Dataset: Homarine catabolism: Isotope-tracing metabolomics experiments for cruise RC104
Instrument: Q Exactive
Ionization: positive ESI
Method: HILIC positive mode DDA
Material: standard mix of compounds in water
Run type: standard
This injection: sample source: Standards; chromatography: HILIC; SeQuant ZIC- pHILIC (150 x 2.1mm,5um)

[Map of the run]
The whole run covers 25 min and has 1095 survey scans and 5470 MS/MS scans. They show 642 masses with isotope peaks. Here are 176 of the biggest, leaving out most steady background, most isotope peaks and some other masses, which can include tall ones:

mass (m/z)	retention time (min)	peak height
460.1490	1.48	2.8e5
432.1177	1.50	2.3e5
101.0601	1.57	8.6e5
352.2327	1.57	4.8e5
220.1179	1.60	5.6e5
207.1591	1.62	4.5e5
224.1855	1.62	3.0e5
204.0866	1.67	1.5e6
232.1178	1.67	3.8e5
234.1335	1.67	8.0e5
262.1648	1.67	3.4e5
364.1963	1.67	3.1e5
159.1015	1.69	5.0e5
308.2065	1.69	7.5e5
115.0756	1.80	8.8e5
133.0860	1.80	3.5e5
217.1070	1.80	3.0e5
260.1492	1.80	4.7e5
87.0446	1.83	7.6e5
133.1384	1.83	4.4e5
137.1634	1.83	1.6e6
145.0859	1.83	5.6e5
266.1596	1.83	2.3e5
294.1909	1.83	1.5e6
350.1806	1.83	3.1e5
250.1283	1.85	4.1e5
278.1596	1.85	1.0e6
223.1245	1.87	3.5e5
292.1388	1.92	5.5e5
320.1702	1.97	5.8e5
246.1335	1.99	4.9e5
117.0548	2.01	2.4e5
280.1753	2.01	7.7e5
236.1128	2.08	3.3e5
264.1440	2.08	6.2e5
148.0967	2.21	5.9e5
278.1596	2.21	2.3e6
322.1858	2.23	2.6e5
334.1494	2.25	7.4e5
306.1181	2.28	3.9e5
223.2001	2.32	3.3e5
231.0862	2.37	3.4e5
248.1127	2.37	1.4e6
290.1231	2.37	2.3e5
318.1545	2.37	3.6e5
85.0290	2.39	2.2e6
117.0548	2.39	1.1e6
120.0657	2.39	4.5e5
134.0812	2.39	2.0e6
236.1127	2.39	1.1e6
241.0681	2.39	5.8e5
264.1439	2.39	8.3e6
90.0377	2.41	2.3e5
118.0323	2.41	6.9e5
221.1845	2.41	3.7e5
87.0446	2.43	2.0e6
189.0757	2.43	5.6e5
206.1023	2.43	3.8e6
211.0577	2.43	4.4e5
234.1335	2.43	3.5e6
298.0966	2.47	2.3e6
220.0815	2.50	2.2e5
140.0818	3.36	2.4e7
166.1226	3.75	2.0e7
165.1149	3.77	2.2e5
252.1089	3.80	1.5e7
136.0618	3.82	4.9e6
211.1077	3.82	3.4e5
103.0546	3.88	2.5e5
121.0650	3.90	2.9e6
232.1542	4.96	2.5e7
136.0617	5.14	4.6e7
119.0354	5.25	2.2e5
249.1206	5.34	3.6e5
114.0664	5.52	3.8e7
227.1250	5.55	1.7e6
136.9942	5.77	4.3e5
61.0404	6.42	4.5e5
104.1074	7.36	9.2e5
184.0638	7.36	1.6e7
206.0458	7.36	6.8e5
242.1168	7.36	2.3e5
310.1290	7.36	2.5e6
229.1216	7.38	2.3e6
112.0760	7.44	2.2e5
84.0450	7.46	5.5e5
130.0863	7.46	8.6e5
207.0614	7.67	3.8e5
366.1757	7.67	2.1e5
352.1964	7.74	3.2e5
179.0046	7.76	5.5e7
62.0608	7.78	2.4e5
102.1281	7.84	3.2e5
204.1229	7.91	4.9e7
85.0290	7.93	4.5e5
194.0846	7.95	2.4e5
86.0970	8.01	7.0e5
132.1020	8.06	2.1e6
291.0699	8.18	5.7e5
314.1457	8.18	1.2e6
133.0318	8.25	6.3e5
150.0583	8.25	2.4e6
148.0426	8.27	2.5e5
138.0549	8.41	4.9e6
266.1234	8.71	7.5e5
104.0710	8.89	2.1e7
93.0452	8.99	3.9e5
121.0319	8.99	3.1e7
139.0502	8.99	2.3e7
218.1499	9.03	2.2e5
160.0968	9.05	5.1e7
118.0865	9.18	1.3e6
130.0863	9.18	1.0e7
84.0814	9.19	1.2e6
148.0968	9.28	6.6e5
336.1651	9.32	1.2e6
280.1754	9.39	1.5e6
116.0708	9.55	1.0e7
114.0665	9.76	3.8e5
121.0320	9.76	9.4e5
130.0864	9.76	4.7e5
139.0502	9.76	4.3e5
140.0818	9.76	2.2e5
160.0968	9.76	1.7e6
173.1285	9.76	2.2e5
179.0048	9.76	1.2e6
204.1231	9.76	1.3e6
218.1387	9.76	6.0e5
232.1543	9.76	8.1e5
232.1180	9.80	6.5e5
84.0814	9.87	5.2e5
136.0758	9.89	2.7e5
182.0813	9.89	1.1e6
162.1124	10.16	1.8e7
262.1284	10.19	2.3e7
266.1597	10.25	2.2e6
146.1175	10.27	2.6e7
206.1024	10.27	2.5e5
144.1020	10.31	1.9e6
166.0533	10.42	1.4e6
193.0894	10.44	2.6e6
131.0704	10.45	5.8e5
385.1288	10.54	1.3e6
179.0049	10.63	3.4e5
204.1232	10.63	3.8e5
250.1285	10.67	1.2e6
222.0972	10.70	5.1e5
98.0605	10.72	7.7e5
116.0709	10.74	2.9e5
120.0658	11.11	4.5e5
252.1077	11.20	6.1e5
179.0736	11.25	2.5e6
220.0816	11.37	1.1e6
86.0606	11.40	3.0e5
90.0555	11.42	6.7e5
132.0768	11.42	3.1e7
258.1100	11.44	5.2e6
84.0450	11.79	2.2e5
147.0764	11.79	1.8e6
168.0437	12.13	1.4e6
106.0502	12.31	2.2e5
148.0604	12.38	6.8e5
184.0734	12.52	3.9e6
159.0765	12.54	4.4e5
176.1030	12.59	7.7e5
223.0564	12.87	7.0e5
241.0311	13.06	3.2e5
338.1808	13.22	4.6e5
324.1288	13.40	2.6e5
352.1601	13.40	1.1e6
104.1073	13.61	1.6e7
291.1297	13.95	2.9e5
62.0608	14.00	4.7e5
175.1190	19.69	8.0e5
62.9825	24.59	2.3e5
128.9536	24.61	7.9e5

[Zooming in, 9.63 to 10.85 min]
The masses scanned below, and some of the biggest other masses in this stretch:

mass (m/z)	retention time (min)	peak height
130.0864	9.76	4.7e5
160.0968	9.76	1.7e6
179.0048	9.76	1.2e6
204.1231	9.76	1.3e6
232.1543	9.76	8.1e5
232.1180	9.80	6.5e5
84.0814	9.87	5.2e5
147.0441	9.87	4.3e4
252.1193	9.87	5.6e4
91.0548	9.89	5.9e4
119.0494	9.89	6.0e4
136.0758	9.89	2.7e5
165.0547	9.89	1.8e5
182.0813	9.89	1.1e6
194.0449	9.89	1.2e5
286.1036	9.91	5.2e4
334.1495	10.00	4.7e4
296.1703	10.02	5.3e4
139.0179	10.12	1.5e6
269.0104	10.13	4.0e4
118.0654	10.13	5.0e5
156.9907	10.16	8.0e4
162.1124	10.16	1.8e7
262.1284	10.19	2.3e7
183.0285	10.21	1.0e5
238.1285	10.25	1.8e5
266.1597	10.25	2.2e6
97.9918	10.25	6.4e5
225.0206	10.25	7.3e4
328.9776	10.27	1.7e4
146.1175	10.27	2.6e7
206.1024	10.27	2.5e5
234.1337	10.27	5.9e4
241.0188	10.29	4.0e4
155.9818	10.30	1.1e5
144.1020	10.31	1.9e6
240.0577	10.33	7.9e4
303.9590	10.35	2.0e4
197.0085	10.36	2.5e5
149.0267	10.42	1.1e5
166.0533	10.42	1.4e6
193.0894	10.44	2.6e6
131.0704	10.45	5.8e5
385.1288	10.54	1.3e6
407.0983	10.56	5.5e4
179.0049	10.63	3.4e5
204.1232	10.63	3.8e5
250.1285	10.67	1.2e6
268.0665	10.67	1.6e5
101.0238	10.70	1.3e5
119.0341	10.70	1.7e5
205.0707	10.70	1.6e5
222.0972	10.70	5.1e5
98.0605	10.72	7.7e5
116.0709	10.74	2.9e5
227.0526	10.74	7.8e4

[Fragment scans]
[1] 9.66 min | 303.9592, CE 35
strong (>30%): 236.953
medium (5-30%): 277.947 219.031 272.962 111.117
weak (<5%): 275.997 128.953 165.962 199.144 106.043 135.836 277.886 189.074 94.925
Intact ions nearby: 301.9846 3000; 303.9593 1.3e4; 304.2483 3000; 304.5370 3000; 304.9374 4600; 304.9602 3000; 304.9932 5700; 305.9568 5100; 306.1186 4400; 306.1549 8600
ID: Reads as inorganic or metal-containing ion.

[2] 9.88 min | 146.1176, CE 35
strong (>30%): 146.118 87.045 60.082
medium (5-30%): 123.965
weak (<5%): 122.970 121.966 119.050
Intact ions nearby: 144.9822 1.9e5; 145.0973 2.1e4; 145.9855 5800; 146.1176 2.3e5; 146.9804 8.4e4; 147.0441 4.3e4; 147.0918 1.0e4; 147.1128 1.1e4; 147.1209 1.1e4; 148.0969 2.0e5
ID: Tentatively Acetylcholine, CC(=O)OCC[N+](C)(C)C or a related isomer (C7H16NO2, [M]+).
Assigned peaks:
  m/z 60.082 C3H10N+ loss of C4H6O2
  m/z 87.045 C4H7O2+ loss of C3H9N
  m/z 146.118 C7H16NO2+ precursor
Structure candidates for C7H16NO2 [M]+, most likely first:
  Acetylcholine, CC(=O)OCC[N+](C)(C)C, p=0.49
  Deoxycarnitine, C[N+](C)(C)CCCC(=O)O, p=0.05
  none of these, p=0.46

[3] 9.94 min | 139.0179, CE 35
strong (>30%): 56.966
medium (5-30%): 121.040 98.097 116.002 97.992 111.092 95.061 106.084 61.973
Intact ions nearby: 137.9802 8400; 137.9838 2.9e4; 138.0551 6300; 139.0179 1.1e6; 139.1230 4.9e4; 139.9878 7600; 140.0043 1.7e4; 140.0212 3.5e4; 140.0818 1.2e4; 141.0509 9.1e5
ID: Reads as calcium adduct ion (CaC4H7N2O+).

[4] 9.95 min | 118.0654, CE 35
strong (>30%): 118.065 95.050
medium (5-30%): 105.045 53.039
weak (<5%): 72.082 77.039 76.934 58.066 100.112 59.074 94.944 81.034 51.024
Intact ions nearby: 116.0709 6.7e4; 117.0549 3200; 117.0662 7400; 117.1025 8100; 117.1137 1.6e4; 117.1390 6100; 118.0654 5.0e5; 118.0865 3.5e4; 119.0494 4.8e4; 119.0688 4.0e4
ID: Tentative composition C8H8N+.

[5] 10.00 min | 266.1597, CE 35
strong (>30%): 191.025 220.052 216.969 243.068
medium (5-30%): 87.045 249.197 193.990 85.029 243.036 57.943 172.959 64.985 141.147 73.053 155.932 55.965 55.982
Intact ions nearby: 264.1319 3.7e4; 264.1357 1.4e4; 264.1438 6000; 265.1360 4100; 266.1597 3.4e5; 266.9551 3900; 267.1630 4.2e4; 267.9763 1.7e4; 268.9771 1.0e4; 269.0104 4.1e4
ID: Fragments with one fitting formula: 87.045 C4H7O2+. No confident formula. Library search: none.

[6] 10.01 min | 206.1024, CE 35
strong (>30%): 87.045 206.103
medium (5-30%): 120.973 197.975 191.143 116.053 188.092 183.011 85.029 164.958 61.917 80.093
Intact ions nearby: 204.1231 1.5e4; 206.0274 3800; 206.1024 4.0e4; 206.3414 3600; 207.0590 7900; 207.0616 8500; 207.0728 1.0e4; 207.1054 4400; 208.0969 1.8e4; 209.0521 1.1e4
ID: Tentative composition C8H16NO5+. This spectrum alone may not be enough to confirm it.
Assigned peaks:
  m/z 85.029 C4H5O2+
  m/z 87.045 C4H7O2+
  m/z 188.092 C8H14NO4+ loss of H2O
  m/z 206.103 C8H16NO5+ precursor

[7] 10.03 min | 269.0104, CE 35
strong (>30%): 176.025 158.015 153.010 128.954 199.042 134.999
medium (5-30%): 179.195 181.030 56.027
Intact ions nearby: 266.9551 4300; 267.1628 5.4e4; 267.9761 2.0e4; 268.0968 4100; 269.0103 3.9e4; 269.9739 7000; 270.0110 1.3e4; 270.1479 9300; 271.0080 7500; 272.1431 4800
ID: Reads as metal adduct ion.

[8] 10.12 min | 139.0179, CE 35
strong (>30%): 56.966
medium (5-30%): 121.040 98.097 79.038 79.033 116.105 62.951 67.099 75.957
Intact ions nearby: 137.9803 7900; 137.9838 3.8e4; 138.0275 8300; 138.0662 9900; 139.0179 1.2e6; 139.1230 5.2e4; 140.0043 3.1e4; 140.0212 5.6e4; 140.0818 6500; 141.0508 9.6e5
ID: Reads as calcium adduct ion (CaC4H7N2O+). A better scan would help confirm this.

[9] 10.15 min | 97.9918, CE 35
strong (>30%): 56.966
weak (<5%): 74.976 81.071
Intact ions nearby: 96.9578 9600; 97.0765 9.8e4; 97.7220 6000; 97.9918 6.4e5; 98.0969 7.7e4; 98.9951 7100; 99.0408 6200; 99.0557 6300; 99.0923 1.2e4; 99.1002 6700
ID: Reads as inorganic or metal-containing ion.

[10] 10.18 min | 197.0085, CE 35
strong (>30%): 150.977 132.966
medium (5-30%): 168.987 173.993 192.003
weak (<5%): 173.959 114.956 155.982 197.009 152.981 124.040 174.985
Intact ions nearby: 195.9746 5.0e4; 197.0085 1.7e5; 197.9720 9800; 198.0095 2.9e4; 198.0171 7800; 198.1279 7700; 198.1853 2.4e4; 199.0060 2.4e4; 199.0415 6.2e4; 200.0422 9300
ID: Reads as inorganic or metal-containing ion.

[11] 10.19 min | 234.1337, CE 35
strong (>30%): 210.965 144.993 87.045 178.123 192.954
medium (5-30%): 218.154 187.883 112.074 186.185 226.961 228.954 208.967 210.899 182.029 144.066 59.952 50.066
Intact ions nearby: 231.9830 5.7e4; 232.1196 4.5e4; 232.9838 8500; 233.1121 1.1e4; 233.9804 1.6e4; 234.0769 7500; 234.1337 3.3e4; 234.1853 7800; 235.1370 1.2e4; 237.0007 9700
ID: Fragments with one fitting formula: 144.066 C6H10NO3+, 87.045 C4H7O2+. No confident formula. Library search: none.

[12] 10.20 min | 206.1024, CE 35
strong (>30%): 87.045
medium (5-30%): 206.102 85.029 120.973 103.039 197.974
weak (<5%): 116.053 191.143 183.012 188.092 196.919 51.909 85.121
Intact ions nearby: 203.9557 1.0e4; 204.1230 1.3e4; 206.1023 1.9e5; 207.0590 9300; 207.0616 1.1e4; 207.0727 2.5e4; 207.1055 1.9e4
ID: Ion formula C8H16NO5+; adduct and structure open.
Assigned peaks:
  m/z 85.029 C4H5O2+
  m/z 87.045 C4H7O2+
  m/z 103.039 C4H7O3+
  m/z 206.102 C8H16NO5+ precursor
Structure candidates for C8H12O5 [M+NH4]+, most likely first:
  4-(3-oxobutanoyloxy)butanoic acid, CC(=O)CC(=O)OCCCC(=O)O (in silico), p=0.07
  1,4-dioxan-2-yl 3-oxobutanoate, CC(=O)CC(=O)OC1COCCO1, p=0.03
  none of these, p=0.90

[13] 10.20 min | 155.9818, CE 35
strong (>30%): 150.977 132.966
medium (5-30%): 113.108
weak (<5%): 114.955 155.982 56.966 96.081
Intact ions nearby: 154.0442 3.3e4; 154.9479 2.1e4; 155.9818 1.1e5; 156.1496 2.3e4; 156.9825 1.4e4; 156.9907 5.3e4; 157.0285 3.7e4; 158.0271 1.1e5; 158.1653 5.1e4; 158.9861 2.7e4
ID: Reads as inorganic or metal-containing ion.

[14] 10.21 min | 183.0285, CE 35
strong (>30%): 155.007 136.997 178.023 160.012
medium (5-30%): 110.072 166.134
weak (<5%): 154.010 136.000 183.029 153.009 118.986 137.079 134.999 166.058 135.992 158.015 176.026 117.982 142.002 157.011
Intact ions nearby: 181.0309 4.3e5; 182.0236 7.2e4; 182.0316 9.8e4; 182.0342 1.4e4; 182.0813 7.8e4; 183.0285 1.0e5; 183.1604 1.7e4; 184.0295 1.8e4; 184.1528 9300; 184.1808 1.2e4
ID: No confident formula. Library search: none.

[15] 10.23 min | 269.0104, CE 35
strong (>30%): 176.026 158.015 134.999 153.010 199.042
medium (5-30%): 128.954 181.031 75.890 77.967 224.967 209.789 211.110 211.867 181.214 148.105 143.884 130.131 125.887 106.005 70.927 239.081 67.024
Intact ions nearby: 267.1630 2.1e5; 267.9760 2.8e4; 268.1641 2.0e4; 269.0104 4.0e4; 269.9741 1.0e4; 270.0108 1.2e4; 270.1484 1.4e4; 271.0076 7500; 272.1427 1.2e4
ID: Reads as metal adduct ion.

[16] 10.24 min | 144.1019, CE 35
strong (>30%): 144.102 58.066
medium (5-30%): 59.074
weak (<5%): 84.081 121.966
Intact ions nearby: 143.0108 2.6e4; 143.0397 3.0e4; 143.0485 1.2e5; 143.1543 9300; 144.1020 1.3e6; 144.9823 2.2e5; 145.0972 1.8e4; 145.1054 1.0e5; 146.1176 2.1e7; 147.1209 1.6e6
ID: Ion formula C7H14NO2+; adduct and structure open.
Assigned peaks:
  m/z 58.066 C3H8N+ loss of C4H6O2
  m/z 144.102 C7H14NO2+ precursor
Structure candidates for C7H14NO2 [M]+, most likely first:
  trimethyl-(2-oxooxolan-3-yl)azanium, C[N+](C)(C)C1CCOC1=O, p=0.15
  4-(trimethylammonio)but-2-enoate, C[N+](C)(C)CC=CC(=O)O, p=0.07
  none of these, p=0.78

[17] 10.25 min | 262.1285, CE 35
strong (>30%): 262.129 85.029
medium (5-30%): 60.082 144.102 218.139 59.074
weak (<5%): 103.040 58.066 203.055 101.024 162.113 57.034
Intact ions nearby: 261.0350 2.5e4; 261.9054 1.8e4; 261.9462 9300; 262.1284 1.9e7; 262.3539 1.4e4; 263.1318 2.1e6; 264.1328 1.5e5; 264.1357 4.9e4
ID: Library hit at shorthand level: CAR 4:1;O2 | C11H19NO6 | [M+H]+.
Assigned peaks:
  m/z 57.034 C3H5O+
  m/z 60.082 C3H10N+
  m/z 85.029 C4H5O2+
  m/z 101.024 C4H5O3+
  m/z 103.040 C4H7O3+
  m/z 144.102 C7H14NO2+
  m/z 203.055 C8H11O6+ loss of C3H9N
  m/z 262.129 C11H20NO6+ precursor

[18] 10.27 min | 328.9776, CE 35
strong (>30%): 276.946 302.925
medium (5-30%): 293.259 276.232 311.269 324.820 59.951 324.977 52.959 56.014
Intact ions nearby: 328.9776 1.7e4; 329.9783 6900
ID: Reads as inorganic or metal-containing ion.

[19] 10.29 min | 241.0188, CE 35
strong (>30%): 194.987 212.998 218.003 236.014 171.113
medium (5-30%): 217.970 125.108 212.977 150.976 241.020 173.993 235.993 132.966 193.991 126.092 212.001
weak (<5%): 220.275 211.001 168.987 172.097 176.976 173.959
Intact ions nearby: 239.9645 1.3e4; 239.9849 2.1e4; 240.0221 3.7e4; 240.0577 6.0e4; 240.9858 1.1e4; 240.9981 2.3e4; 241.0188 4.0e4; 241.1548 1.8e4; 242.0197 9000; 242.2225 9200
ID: No confident formula. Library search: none. The spectrum may be mixed.

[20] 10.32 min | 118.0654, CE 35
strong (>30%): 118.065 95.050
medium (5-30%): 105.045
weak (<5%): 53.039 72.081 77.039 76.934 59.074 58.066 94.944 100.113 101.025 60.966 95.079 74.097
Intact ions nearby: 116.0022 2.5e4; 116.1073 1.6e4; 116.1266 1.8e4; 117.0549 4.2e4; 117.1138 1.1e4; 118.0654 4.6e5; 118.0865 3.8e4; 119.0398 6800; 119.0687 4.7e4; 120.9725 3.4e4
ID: Tentative composition C8H8N+.

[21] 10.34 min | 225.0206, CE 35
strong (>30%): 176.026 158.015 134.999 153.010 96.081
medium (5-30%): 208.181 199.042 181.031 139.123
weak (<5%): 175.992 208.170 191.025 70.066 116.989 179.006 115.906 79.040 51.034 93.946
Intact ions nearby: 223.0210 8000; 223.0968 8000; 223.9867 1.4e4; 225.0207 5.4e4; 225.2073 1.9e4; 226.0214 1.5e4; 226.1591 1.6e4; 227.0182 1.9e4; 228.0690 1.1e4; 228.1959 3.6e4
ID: Neutral losses: CO2 to 181.031. No confident formula. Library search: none.

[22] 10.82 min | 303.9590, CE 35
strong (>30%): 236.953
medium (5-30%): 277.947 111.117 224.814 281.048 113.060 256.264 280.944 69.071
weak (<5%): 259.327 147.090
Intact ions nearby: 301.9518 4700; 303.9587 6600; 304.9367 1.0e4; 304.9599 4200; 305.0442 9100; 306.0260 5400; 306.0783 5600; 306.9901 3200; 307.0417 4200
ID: Reads as inorganic or metal-containing ion.

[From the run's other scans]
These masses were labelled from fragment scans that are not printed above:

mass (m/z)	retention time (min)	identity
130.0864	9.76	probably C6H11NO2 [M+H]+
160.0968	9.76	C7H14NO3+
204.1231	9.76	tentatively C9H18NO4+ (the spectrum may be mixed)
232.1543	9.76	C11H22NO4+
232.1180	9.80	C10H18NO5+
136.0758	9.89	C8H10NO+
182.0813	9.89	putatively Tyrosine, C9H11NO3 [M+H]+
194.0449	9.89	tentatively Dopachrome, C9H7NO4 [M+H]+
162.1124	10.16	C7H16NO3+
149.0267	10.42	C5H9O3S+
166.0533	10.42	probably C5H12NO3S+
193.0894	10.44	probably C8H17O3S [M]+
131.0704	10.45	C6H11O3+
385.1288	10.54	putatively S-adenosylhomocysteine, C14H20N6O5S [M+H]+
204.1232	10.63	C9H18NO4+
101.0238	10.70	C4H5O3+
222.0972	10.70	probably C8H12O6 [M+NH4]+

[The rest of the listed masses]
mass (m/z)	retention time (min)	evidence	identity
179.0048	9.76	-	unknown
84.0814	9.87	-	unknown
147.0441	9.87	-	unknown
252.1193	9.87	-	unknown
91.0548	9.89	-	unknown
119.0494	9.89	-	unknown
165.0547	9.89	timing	probably [M+H-NH3]+ of the molecule that gives 182.0813 (putatively Tyrosine)
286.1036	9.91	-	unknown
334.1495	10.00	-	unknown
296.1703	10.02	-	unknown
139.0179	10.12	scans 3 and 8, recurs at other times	probably a calcium adduct ion (perhaps background, or a peak's tail)
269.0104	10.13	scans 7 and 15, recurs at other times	probably a metal adduct ion (perhaps background, or a peak's tail)
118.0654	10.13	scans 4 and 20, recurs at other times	tentatively C8H8N+ (perhaps background, or a peak's tail)
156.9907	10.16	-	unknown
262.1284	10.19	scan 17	putatively CAR 4:1;O2, C11H19NO6 [M+H]+
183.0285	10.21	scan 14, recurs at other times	unknown (perhaps background, or a peak's tail)
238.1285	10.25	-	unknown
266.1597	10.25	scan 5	unknown
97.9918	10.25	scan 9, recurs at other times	probably an inorganic or metal-containing ion (perhaps background, or a peak's tail)
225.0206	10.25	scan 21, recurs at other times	unknown (perhaps background, or a peak's tail)
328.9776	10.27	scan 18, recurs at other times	probably an inorganic or metal-containing ion (perhaps background, or a peak's tail)
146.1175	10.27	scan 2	tentatively Acetylcholine or an isomer, C7H16NO2 [M]+
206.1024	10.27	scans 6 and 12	tentatively C8H16NO5+
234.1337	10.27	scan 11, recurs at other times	unknown (perhaps background, or a peak's tail)
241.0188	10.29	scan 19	unknown
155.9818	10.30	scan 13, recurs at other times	probably an inorganic or metal-containing ion (perhaps background, or a peak's tail)
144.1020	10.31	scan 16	C7H14NO2+
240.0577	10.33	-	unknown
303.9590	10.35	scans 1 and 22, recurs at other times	probably an inorganic or metal-containing ion (perhaps background, or a peak's tail)
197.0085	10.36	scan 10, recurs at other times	probably an inorganic or metal-containing ion (perhaps background, or a peak's tail)
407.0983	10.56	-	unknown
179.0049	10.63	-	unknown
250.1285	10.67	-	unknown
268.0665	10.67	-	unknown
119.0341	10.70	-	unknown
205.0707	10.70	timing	probably [M+H]+ of the molecule that gives 222.0972 (C8H12O6)
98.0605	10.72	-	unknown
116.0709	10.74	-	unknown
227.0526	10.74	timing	probably [M+Na]+ of the molecule that gives 222.0972 (C8H12O6)

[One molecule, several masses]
- At 9.89 min, 2 masses probably come from one molecule, putatively Tyrosine (C9H11NO3): 182.0813 [M+H]+ and 165.0547 [M+H-NH3]+.
- At 10.70 min, 3 masses probably come from one molecule, C8H12O6: 222.0972 [M+NH4]+, 205.0707 [M+H]+ and 227.0526 [M+Na]+.